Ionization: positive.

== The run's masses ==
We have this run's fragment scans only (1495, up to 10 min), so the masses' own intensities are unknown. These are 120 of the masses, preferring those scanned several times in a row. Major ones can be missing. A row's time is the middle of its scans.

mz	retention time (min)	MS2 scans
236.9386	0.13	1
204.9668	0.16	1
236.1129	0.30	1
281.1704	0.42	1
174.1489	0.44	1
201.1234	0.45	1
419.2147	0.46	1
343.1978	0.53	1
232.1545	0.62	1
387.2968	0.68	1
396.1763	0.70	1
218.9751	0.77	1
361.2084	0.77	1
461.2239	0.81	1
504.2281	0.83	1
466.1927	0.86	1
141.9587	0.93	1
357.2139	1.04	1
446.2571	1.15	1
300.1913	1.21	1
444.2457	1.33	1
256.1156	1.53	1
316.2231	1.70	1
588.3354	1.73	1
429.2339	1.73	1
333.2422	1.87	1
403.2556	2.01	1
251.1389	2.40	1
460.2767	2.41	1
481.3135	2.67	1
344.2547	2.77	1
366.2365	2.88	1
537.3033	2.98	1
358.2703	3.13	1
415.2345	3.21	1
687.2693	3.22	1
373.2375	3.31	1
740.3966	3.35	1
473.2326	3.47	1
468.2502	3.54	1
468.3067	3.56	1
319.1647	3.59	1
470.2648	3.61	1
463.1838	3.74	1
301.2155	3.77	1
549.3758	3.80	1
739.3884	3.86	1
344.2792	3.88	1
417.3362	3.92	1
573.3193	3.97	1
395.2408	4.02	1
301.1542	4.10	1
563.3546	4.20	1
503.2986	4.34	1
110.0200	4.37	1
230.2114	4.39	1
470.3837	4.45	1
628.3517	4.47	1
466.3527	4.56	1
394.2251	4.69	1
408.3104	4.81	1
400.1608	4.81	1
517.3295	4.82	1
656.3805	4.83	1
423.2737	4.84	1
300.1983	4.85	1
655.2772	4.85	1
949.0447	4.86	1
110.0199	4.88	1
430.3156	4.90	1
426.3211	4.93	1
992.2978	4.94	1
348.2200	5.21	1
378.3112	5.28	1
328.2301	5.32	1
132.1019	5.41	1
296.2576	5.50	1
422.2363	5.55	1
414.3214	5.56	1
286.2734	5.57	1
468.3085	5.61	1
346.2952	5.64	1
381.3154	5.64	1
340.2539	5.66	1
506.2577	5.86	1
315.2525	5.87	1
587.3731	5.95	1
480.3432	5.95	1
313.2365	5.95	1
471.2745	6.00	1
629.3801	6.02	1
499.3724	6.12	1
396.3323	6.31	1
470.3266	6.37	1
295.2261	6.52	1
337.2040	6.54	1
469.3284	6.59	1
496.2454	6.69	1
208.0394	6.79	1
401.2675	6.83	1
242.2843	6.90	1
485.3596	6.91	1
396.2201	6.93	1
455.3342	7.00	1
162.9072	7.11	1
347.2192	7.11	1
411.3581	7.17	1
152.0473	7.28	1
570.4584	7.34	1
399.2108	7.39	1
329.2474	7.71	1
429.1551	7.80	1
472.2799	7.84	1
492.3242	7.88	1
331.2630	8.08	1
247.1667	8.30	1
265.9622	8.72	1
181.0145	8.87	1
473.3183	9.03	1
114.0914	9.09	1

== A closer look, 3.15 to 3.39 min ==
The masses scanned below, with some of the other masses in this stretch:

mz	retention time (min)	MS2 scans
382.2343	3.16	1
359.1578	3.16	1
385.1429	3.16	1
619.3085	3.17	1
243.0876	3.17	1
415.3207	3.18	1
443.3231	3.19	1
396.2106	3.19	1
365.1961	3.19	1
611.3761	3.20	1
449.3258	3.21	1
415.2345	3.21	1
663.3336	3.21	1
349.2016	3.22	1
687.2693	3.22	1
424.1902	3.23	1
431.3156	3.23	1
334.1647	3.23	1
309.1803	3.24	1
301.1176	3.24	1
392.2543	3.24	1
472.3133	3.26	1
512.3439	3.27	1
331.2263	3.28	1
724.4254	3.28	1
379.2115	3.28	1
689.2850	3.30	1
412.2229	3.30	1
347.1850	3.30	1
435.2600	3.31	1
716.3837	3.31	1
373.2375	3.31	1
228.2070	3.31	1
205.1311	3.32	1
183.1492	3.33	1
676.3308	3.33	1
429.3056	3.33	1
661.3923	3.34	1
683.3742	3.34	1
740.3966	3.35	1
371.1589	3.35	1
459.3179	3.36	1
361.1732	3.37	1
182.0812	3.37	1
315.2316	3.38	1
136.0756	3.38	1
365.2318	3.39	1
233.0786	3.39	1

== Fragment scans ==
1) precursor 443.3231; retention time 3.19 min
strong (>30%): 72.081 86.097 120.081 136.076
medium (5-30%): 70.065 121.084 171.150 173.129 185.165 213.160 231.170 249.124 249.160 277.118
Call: Likely formula C22H42N4O5 ([M+H]+, ion C22H43N4O5+). Class: Polypeptides.
Assigned peaks: 70.065 C4H8N+ | 72.081 C4H10N+ | 86.097 C5H12N+ | 120.081 C8H10N+ | 136.076 C8H10NO+ | 171.150 C9H19N2O+ | 173.129 C8H17N2O2+ | 185.165 C10H21N2O+ | 213.160 C11H21N2O2+ | 231.170 C11H23N2O3+

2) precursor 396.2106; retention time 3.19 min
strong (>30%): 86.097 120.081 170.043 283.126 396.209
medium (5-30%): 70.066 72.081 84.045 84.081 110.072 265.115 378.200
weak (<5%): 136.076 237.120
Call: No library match. Formula candidates: C17H31N3NaO6+ 0.28. Precursor loses H2O to 378.200. By mass alone: 136.076 C8H10NO+, 120.081 C8H10N+, 110.072 C5H8N3+, 86.097 C5H12N+, 84.081 C5H10N+, 84.045 C4H6NO+, 72.081 C4H10N+, 70.066 C4H8N+. Commonly read as 120.081 (phenylalanine immonium), 86.097 (leucine or isoleucine immonium), 84.045 (glutamate or glutamine fragment), though other structures fit.

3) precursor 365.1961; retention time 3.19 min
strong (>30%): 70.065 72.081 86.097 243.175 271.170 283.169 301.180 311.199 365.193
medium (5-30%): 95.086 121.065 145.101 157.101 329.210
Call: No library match. Formula candidates: C21H25N4O2+ 0.30. Precursor loses CH2O2 + H2O to 301.180. By mass alone: 157.101 C12H13+, 145.101 C11H13+, 121.065 C8H9O+, 95.086 C7H11+, 86.097 C5H12N+, 72.081 C4H10N+, 70.065 C4H8N+. Commonly read as 86.097 (leucine or isoleucine immonium), 70.065 (proline immonium), though other structures fit.

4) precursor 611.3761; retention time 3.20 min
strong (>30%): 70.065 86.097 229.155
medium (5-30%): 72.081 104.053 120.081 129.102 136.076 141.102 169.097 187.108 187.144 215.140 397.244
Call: Likely formula C29H50N6O8 ([M+H]+, ion C29H51N6O8+). Class: Polypeptides.
Assigned peaks: 70.065 C4H8N+ | 72.081 C4H10N+ | 86.097 C5H12N+ | 120.081 C8H10N+ | 129.102 C6H13N2O+ | 136.076 C8H10NO+ | 141.102 C7H13N2O+ | 169.097 C8H13N2O2+ | 187.108 C8H15N2O3+ | 187.144 C9H19N2O2+ | 215.140 C10H19N2O3+ | 229.155 C11H21N2O3+ | 397.244 C19H33N4O5+

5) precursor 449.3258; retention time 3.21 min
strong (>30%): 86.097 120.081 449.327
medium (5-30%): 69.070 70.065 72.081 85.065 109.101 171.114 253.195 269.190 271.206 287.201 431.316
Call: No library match. No confident formula. Precursor loses H2O to 431.316. By mass alone: 120.081 C8H10N+, 109.101 C8H13+, 86.097 C5H12N+, 85.065 C5H9O+, 72.081 C4H10N+, 70.065 C4H8N+, 69.070 C5H9+. Commonly read as 120.081 (phenylalanine immonium), 86.097 (leucine or isoleucine immonium), 70.065 (proline immonium), though other structures fit.

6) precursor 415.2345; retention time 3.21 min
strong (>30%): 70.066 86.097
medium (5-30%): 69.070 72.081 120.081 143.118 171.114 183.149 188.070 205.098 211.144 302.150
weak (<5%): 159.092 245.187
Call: Likely formula C22H30N4O4 ([M+H]+, ion C22H31N4O4+). Class: Carboxylic acids and derivatives.
Assigned peaks: 69.070 C5H9+ | 70.066 C4H8N+ | 72.081 C4H10N+ | 86.097 C5H12N+ | 120.081 C8H10N+ | 143.118 C7H15N2O+ | 159.092 C10H11N2+ | 171.114 C8H15N2O2+ | 183.149 C10H19N2O+ | 188.070 C11H10NO2+ | 205.098 C11H13N2O2+ | 211.144 C11H19N2O2+ | 245.187 C12H25N2O3+ loss of C10H6N2O | 302.150 C16H20N3O3+ loss of C6H11NO

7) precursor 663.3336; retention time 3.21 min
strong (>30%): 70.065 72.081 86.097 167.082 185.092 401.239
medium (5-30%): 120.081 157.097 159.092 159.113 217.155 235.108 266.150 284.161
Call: Best ion formula, uncertain: C31H47N6O10+.
Assigned peaks: 70.065 C4H8N+ | 72.081 C4H10N+ | 86.097 C5H12N+ | 120.081 C8H10N+ | 157.097 C7H13N2O2+ | 159.092 C10H11N2+ | 159.113 C7H15N2O2+ | 167.082 C8H11N2O2+ | 185.092 C8H13N2O3+ | 217.155 C10H21N2O3+ | 235.108 C12H15N2O3+ | 266.150 C13H20N3O3+ | 284.161 C13H22N3O4+

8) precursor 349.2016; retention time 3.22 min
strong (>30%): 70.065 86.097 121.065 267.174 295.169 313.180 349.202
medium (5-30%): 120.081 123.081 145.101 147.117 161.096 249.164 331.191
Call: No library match. No confident formula. Precursor loses H2O to 331.191, 2 H2O to 313.180, 3 H2O to 295.169. By mass alone: 147.117 C11H15+, 145.101 C11H13+, 123.081 C8H11O+, 121.065 C8H9O+, 120.081 C8H10N+, 86.097 C5H12N+, 70.065 C4H8N+. Commonly read as 120.081 (phenylalanine immonium), 86.097 (leucine or isoleucine immonium), 70.065 (proline immonium), though other structures fit.

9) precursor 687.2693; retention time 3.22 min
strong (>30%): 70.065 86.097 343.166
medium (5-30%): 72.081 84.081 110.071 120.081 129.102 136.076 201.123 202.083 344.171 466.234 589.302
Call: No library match. No confident formula. By mass alone: 136.076 C8H10NO+, 129.102 C6H13N2O+, 120.081 C8H10N+, 110.071 C5H8N3+, 86.097 C5H12N+, 84.081 C5H10N+, 72.081 C4H10N+, 70.065 C4H8N+. Commonly read as 86.097 (leucine or isoleucine immonium), 70.065 (proline immonium), though other structures fit.

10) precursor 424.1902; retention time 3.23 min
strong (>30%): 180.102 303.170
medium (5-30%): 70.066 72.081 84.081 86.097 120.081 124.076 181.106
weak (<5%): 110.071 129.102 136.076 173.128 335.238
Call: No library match. Formula candidates: C20H30N3O5S+ 0.55. Top candidate: [M+H]+ of C20H29N3O5S. Under C20H30N3O5S+: assigned product ions: 303.170 C17H23N2O3+, 180.102 C10H14NO2+, 173.128 C8H17N2O2+, 124.076 C7H10NO+, 120.081 C8H10N+, 86.097 C5H12N+, 84.081 C5H10N+, 72.081 C4H10N+, 70.066 C4H8N+.

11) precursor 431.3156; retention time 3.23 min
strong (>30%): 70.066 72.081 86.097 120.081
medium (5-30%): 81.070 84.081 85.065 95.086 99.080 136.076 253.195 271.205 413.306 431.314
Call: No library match. No confident formula. Precursor loses H2O to 413.306. By mass alone: 136.076 C8H10NO+, 120.081 C8H10N+, 99.080 C6H11O+, 95.086 C7H11+, 86.097 C5H12N+, 85.065 C5H9O+, 84.081 C5H10N+, 81.070 C6H9+, 72.081 C4H10N+, 70.066 C4H8N+. Commonly read as 120.081 (phenylalanine immonium), 86.097 (leucine or isoleucine immonium), 70.066 (proline immonium), though other structures fit.

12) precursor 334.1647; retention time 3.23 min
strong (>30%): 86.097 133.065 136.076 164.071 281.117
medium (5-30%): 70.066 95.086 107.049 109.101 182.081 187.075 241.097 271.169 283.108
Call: Composition C18H24NO5+; not identified further.
Assigned peaks: 95.086 C7H11+ | 107.049 C7H7O+ | 109.101 C8H13+ | 133.065 C9H9O+ | 164.071 C9H10NO2+ loss of C9H14O3 | 182.081 C9H12NO3+ loss of C9H12O2 | 187.075 C12H11O2+ loss of C6H13NO3 | 281.117 C18H17O3+ loss of 2 H2O + NH3

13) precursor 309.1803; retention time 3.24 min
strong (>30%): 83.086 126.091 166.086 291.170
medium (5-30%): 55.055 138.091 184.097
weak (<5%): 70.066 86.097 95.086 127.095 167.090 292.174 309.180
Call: Formula C16H24N2O4 ([M+H]+), rings plus double bonds: 6. No structure assigned.
Assigned peaks: 55.055 C4H7+ | 83.086 C6H11+ | 126.091 C7H12NO+ loss of C9H13NO3 | 138.091 C8H12NO+ loss of C8H13NO3 | 166.086 C9H12NO2+ loss of C7H13NO2 | 184.097 C9H14NO3+ loss of C7H11NO | 291.170 C16H23N2O3+ loss of H2O | 309.180 C16H25N2O4+ precursor

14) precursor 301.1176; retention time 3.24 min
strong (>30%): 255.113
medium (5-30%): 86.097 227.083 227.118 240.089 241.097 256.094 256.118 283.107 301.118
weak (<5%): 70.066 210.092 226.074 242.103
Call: Likely formula C16H16N2O4 ([M+H]+, ion C16H17N2O4+).
Candidates for C16H16N2O4 [M+H]+, with the chance of each: 0.05 C=CC1=C(C)C(=CC2=C(C)C(=CCC(=O)O)C(=O)N2)NC1=O (in silico) | 0.05 C=CC1=C(C)C(=O)NC1=CC1=C(C)C(=CCC(=O)O)C(=O)N1 (in silico) | 0.90 other
Assigned peaks: 227.118 C14H15N2O+ loss of C2H2O3 | 241.097 C14H13N2O2+ loss of C2H4O2 | 255.113 C15H15N2O2+ loss of CH2O2 | 283.107 C16H15N2O3+ loss of H2O | 301.118 C16H17N2O4+ precursor

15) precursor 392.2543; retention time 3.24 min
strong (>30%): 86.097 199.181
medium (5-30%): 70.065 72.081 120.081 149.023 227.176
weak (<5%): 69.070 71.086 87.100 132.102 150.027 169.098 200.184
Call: [M+H]+ of C21H33N3O4; a weak lead is Leu-Leu-Phe, CC(C)CC(N)C(=O)NC(CC(C)C)C(=O)NC(Cc1ccccc1)C(=O)O or something close to it. Class: Polypeptides.
Candidates for C21H33N3O4 [M+H]+, with the chance of each: 0.10 Leu-Leu-Phe, CC(C)CC(N)C(=O)NC(CC(C)C)C(=O)NC(Cc1ccccc1)C(=O)O | 0.04 Leu-Ile-Phe, CCC(C)C(NC(=O)C(N)CC(C)C)C(=O)NC(Cc1ccccc1)C(=O)O | 0.86 other
Assigned peaks: 70.065 C4H8N+ | 72.081 C4H10N+ | 86.097 C5H12N+ | 120.081 C8H10N+ | 149.023 C8H5O3+ | 199.181 C11H23N2O+ loss of C10H11NO3 | 227.176 C12H23N2O2+ loss of C9H11NO2

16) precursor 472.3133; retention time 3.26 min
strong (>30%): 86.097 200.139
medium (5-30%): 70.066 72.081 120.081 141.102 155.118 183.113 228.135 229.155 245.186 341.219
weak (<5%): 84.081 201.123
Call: Likely formula C22H41N5O6 ([M+H]+, ion C22H42N5O6+).
Assigned peaks: 70.066 C4H8N+ | 72.081 C4H10N+ | 86.097 C5H12N+ | 120.081 C8H10N+ | 141.102 C7H13N2O+ | 155.118 C8H15N2O+ | 183.113 C9H15N2O2+ | 200.139 C9H18N3O2+ | 201.123 C9H17N2O3+ | 228.135 C10H18N3O3+ | 229.155 C11H21N2O3+ | 245.186 C12H25N2O3+ | 341.219 C16H29N4O4+ loss of C6H13NO2

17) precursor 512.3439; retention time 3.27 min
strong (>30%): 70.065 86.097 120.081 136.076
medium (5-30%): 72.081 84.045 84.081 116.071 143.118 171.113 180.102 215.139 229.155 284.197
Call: Likely formula C25H45N5O6 ([M+H]+, ion C25H46N5O6+).
Assigned peaks: 70.065 C4H8N+ | 72.081 C4H10N+ | 84.045 C4H6NO+ | 84.081 C5H10N+ | 86.097 C5H12N+ | 116.071 C5H10NO2+ | 120.081 C8H10N+ | 136.076 C8H10NO+ | 143.118 C7H15N2O+ | 171.113 C8H15N2O2+ | 180.102 C10H14NO2+ | 215.139 C10H19N2O3+ | 229.155 C11H21N2O3+ | 284.197 C14H26N3O3+

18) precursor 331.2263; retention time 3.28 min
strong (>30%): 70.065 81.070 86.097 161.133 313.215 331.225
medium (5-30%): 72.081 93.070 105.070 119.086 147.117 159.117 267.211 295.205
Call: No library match. No confident formula. Precursor loses 2 H2O to 295.205, CH2O2 + H2O to 267.211. By mass alone: 161.133 C12H17+, 159.117 C12H15+, 147.117 C11H15+, 119.086 C9H11+, 105.070 C8H9+, 93.070 C7H9+, 86.097 C5H12N+, 81.070 C6H9+, 72.081 C4H10N+, 70.065 C4H8N+. Commonly read as 86.097 (leucine or isoleucine immonium), 70.065 (proline immonium), though other structures fit.

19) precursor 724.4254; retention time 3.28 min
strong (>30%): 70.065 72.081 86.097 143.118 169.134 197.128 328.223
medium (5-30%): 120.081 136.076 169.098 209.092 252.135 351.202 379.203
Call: Best ion formula, uncertain: C34H58N7O10+.
Assigned peaks: 70.065 C4H8N+ | 72.081 C4H10N+ | 86.097 C5H12N+ | 120.081 C8H10N+ | 136.076 C8H10NO+ | 143.118 C7H15N2O+ | 169.098 C8H13N2O2+ | 169.134 C9H17N2O+ | 197.128 C10H17N2O2+ | 209.092 C10H13N2O3+ | 252.135 C12H18N3O3+ | 328.223 C16H30N3O4+ | 379.203 C23H27N2O3+

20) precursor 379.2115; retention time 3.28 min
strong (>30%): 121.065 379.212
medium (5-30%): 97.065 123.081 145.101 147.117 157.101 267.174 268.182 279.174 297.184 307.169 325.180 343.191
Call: Likely formula C21H30O6 ([M+H]+, ion C21H31O6+). Class: Steroids and steroid derivatives.
Candidates for C21H30O6 [M+H]+, with the chance of each: 0.15 CC12CCC(=O)C=C1CCC1C2C(O)CC2(C)C1CCC2(O)C(=O)C(O)O | 0.08 18-hydroxycortisol, CC12CCC(=O)C=C1CCC1C2C(O)CC2(CO)C1CCC2(O)C(=O)CO | 0.05 CC12CCC(=O)C=C1CC(O)C1C2C(O)CC2(C)C1CCC2(O)C(=O)CO | 0.05 CC12CCC(=O)C=C1CCC1C2C(O)CC23COC(O)(CO)C2(O)CCC13 | 0.04 CC12CCC(=O)C=C1CCC1C2C(O)CC2(C)C(O)(C(=O)CO)CCC12O | 0.63 other
Assigned peaks: 97.065 C6H9O+ | 121.065 C8H9O+ | 123.081 C8H11O+ | 145.101 C11H13+ | 147.117 C11H15+ | 157.101 C12H13+ | 267.174 C19H23O+ | 268.182 C19H24O+• | 279.174 C20H23O+ | 297.184 C20H25O2+ | 307.169 C21H23O2+ | 325.180 C21H25O3+ loss of 3 H2O | 343.191 C21H27O4+ loss of 2 H2O | 379.212 C21H31O6+ precursor

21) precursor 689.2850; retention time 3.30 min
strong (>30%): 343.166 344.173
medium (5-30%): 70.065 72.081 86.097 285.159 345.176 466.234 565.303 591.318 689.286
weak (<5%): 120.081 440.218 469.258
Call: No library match. No confident formula. By mass alone: 86.097 C5H12N+, 72.081 C4H10N+, 70.065 C4H8N+. Commonly read as 86.097 (leucine or isoleucine immonium), 70.065 (proline immonium), though other structures fit.

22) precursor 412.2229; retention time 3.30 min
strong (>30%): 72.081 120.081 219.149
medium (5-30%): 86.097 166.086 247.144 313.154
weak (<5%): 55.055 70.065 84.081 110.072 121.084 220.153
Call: Likely formula C23H29N3O4 ([M+H]+, ion C23H30N3O4+).
Assigned peaks: 70.065 C4H8N+ | 72.081 C4H10N+ | 86.097 C5H12N+ | 120.081 C8H10N+ | 166.086 C9H12NO2+ | 219.149 C13H19N2O+ loss of C10H11NO3 | 247.144 C14H19N2O2+ loss of C9H11NO2 | 313.154 C18H21N2O3+ loss of C5H9NO

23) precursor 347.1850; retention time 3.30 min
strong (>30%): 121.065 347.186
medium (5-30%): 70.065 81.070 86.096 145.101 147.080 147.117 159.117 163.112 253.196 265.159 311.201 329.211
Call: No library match. No confident formula. By mass alone: 163.112 C11H15O+, 159.117 C12H15+, 147.117 C11H15+, 145.101 C11H13+, 121.065 C8H9O+, 86.096 C5H12N+, 81.070 C6H9+, 70.065 C4H8N+. Commonly read as 86.096 (leucine or isoleucine immonium), 70.065 (proline immonium), though other structures fit.

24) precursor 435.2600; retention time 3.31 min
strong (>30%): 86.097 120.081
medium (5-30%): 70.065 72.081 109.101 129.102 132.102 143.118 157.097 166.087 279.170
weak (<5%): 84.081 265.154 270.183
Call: Likely formula C22H34N4O5 ([M+H]+, ion C22H35N4O5+). Class: Polypeptides.
Candidates for C22H34N4O5 [M+H]+, with the chance of each: 0.14 CC(C)CC(NC(=O)CNC(=O)C(N)C(C)C)C(=O)NC(Cc1ccccc1)C(=O)O (in silico) | 0.86 other
Assigned peaks: 70.065 C4H8N+ | 72.081 C4H10N+ | 84.081 C5H10N+ | 86.097 C5H12N+ | 109.101 C8H13+ | 120.081 C8H10N+ | 129.102 C6H13N2O+ | 132.102 C6H14NO2+ | 143.118 C7H15N2O+ | 157.097 C7H13N2O2+ | 166.087 C9H12NO2+ | 265.154 C14H21N2O3+ loss of C8H14N2O2 | 279.170 C15H23N2O3+ loss of C7H12N2O2

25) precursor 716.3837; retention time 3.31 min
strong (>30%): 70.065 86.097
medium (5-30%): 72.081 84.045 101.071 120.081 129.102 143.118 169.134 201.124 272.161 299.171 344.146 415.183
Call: Likely formula C31H53N7O12 ([M+H]+, ion C31H54N7O12+). Class: Carboxylic acids and derivatives.
Assigned peaks: 70.065 C4H8N+ | 72.081 C4H10N+ | 84.045 C4H6NO+ | 86.097 C5H12N+ | 101.071 C4H9N2O+ | 120.081 C8H10N+ | 129.102 C6H13N2O+ | 143.118 C7H15N2O+ | 169.134 C9H17N2O+ | 201.124 C9H17N2O3+ | 272.161 C12H22N3O4+

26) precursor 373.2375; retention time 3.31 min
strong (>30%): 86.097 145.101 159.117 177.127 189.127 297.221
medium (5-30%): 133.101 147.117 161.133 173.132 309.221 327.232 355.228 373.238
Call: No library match. No confident formula. Precursor loses H2O to 355.228, CH2O2 to 327.232, CH2O2 + H2O to 309.221. By mass alone: 173.132 C13H17+, 161.133 C12H17+, 159.117 C12H15+, 147.117 C11H15+, 145.101 C11H13+, 133.101 C10H13+, 86.097 C5H12N+. Commonly read as 86.097 (leucine or isoleucine immonium), though other structures fit.

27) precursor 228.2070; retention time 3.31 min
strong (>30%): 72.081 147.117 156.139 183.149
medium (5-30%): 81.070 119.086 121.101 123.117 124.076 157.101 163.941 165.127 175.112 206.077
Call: Best ion formula, uncertain: C12H26N3O+. A better scan would help confirm this.
Assigned peaks: 72.081 C4H10N+ loss of C8H16N2O | 81.070 C6H9+ loss of C6H17N3O | 119.086 C9H11+ | 121.101 C9H13+ | 123.117 C9H15+ loss of C3H11N3O | 124.076 C7H10NO+ | 156.139 C9H18NO+ loss of C3H8N2 | 183.149 C10H19N2O+ loss of C2H7N

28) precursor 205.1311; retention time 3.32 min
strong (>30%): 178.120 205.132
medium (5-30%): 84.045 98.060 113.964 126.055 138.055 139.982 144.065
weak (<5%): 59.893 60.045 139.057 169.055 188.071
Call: Best ion formula, uncertain: C10H18N2NaO+.
Assigned peaks: 60.045 C2H6NO+ loss of C8H12NNa | 84.045 C4H6NO+ loss of C6H12NNa | 98.060 C5H8NO+ loss of C5H10NNa | 178.120 C9H17NNaO+ loss of HCN | 205.132 C10H18N2NaO+ precursor

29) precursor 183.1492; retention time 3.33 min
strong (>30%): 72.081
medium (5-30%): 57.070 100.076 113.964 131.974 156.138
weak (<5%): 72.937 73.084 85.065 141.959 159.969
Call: Composition C10H19N2O+; not identified further.
Assigned peaks: 57.070 C4H9+ loss of C6H10N2O | 72.081 C4H10N+ loss of C6H9NO | 100.076 C5H10NO+ loss of C5H9N | 156.138 C9H18NO+ loss of HCN

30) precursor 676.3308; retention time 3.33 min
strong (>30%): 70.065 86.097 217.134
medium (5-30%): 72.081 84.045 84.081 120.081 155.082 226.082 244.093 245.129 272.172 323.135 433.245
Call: Likely formula C31H45N7O10 ([M+H]+, ion C31H46N7O10+). Class: Polypeptides.
Assigned peaks: 70.065 C4H8N+ | 72.081 C4H10N+ | 84.045 C4H6NO+ | 84.081 C5H10N+ | 86.097 C5H12N+ | 120.081 C8H10N+ | 155.082 C7H11N2O2+ | 217.134 C13H17N2O+ | 226.082 C9H12N3O4+ | 244.093 C9H14N3O5+ | 245.129 C14H17N2O2+ | 272.172 C11H22N5O3+

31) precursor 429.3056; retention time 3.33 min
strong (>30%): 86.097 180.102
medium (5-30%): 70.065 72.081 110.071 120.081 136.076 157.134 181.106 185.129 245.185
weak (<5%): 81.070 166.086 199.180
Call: Likely formula C21H40N4O5 ([M+H]+, ion C21H41N4O5+). Class: Polypeptides.
Assigned peaks: 70.065 C4H8N+ | 72.081 C4H10N+ | 81.070 C6H9+ | 86.097 C5H12N+ | 110.071 C5H8N3+ | 120.081 C8H10N+ | 136.076 C8H10NO+ | 157.134 C8H17N2O+ | 166.086 C9H12NO2+ | 180.102 C10H14NO2+ | 185.129 C9H17N2O2+ | 199.180 C11H23N2O+ | 245.185 C12H25N2O3+ loss of C9H16N2O2

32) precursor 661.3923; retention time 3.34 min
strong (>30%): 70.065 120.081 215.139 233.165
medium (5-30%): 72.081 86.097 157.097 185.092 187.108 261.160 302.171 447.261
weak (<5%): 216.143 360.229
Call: Likely formula C33H52N6O8 ([M+H]+, ion C33H53N6O8+). Class: Polypeptides.
Candidates for C33H52N6O8 [M+H]+, with the chance of each: 0.14 CC(C)CC(NC(=O)C(N)Cc1ccccc1)C(=O)NC(C(=O)NC(CO)C(=O)N1CCCC1C(=O)NC(C(=O)O)C(C)C)C(C)C (in silico) | 0.86 other
Assigned peaks: 70.065 C4H8N+ | 72.081 C4H10N+ | 86.097 C5H12N+ | 120.081 C8H10N+ | 157.097 C7H13N2O2+ | 185.092 C8H13N2O3+ | 187.108 C8H15N2O3+ | 215.139 C10H19N2O3+ | 233.165 C14H21N2O+ | 261.160 C15H21N2O2+ | 302.171 C13H24N3O5+ | 360.229 C20H30N3O3+ | 447.261 C23H35N4O5+

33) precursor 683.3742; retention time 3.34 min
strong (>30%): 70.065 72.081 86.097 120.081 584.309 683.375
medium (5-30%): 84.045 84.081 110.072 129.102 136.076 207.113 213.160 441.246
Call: Elutes with scan 32, and the two masses fit one molecule, C33H52N6O8, as [M+H]+ there and [M+Na]+ here. The ion is then C33H52N6NaO8+.
Assigned peaks: 70.065 C4H8N+ | 72.081 C4H10N+ | 84.045 C4H6NO+ | 84.081 C5H10N+ | 86.097 C5H12N+ | 110.072 C5H8N3+ | 120.081 C8H10N+ | 129.102 C6H13N2O+ | 136.076 C8H10NO+ | 207.113 C11H15N2O2+ | 213.160 C11H21N2O2+ | 584.309 C30H42N5O7+ | 683.375 C33H52N6NaO8+ precursor

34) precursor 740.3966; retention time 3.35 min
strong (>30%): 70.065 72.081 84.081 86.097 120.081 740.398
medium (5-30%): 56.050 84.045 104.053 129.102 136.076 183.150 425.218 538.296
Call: Best ion formula, uncertain: C35H55N7NaO9+. This ion alone may not settle the call.
Assigned peaks: 56.050 C3H6N+ | 70.065 C4H8N+ | 72.081 C4H10N+ | 84.045 C4H6NO+ | 84.081 C5H10N+ | 86.097 C5H12N+ | 120.081 C8H10N+ | 129.102 C6H13N2O+ | 136.076 C8H10NO+ | 183.150 C10H19N2O+ | 538.296 C22H41N7NaO7+ | 740.398 C35H55N7NaO9+ precursor

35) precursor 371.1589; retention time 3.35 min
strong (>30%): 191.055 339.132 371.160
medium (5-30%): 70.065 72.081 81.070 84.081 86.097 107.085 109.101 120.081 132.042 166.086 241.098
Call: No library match. No confident formula. Precursor loses CH4O to 339.132. By mass alone: 120.081 C8H10N+, 109.101 C8H13+, 107.085 C8H11+, 86.097 C5H12N+, 84.081 C5H10N+, 81.070 C6H9+, 72.081 C4H10N+, 70.065 C4H8N+. Commonly read as 120.081 (phenylalanine immonium), 86.097 (leucine or isoleucine immonium), 84.081 (lysine or pipecolate immonium), though other structures fit.

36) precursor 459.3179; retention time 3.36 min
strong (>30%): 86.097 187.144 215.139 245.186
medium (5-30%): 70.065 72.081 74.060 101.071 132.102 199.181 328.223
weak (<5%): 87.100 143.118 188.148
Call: Likely formula C22H42N4O6 ([M+H]+, ion C22H43N4O6+).
Assigned peaks: 70.065 C4H8N+ | 72.081 C4H10N+ | 74.060 C3H8NO+ | 86.097 C5H12N+ | 101.071 C4H9N2O+ | 132.102 C6H14NO2+ | 143.118 C7H15N2O+ | 187.144 C9H19N2O2+ | 199.181 C11H23N2O+ | 215.139 C10H19N2O3+ | 245.186 C12H25N2O3+ | 328.223 C16H30N3O4+ loss of C6H13NO2

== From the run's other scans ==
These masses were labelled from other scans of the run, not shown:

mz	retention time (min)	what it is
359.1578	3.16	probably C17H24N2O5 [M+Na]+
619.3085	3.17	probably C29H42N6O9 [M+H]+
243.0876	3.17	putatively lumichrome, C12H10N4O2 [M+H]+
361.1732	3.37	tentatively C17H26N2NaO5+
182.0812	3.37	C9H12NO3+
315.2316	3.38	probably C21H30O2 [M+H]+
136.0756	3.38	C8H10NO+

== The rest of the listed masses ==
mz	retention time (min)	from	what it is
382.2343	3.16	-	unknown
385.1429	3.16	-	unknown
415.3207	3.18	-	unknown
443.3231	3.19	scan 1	probably C22H42N4O5 [M+H]+
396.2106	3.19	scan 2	unknown
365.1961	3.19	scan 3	unknown
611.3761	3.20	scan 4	probably C29H50N6O8 [M+H]+
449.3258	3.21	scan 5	unknown
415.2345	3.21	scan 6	probably C22H30N4O4 [M+H]+
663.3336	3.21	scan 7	tentatively C31H47N6O10+
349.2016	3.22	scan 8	unknown
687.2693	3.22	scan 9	unknown
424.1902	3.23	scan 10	unknown
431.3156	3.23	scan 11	unknown
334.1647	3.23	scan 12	C18H24NO5+
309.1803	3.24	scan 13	probably C16H24N2O4 [M+H]+
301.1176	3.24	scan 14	probably C16H16N2O4 [M+H]+
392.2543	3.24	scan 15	tentatively Leu-Leu-Phe or an isomer, C21H33N3O4 [M+H]+
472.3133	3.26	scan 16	probably C22H41N5O6 [M+H]+
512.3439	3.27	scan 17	probably C25H45N5O6 [M+H]+
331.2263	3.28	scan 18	unknown
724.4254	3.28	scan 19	tentatively C34H58N7O10+
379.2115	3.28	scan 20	probably C21H30O6 [M+H]+
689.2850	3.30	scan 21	unknown
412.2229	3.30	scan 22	probably C23H29N3O4 [M+H]+
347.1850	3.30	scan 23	unknown
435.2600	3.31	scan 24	probably C22H34N4O5 [M+H]+
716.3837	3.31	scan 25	probably C31H53N7O12 [M+H]+
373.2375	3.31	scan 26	unknown
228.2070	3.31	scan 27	tentatively C12H26N3O+
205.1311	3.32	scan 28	tentatively C10H18N2NaO+
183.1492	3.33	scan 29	C10H19N2O+
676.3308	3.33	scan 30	probably C31H45N7O10 [M+H]+
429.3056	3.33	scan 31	probably C21H40N4O5 [M+H]+
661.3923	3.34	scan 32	probably C33H52N6O8 [M+H]+
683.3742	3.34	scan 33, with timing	probably [M+Na]+ of the molecule that gives 661.3923 (C33H52N6O8)
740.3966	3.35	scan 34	tentatively C35H55N7NaO9+
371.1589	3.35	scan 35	unknown
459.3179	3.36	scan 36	probably C22H42N4O6 [M+H]+
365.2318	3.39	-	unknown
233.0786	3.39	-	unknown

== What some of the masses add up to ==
- At 3.34 min, 2 masses probably come from one molecule, C33H52N6O8: 661.3923 [M+H]+ and 683.3742 [M+Na]+.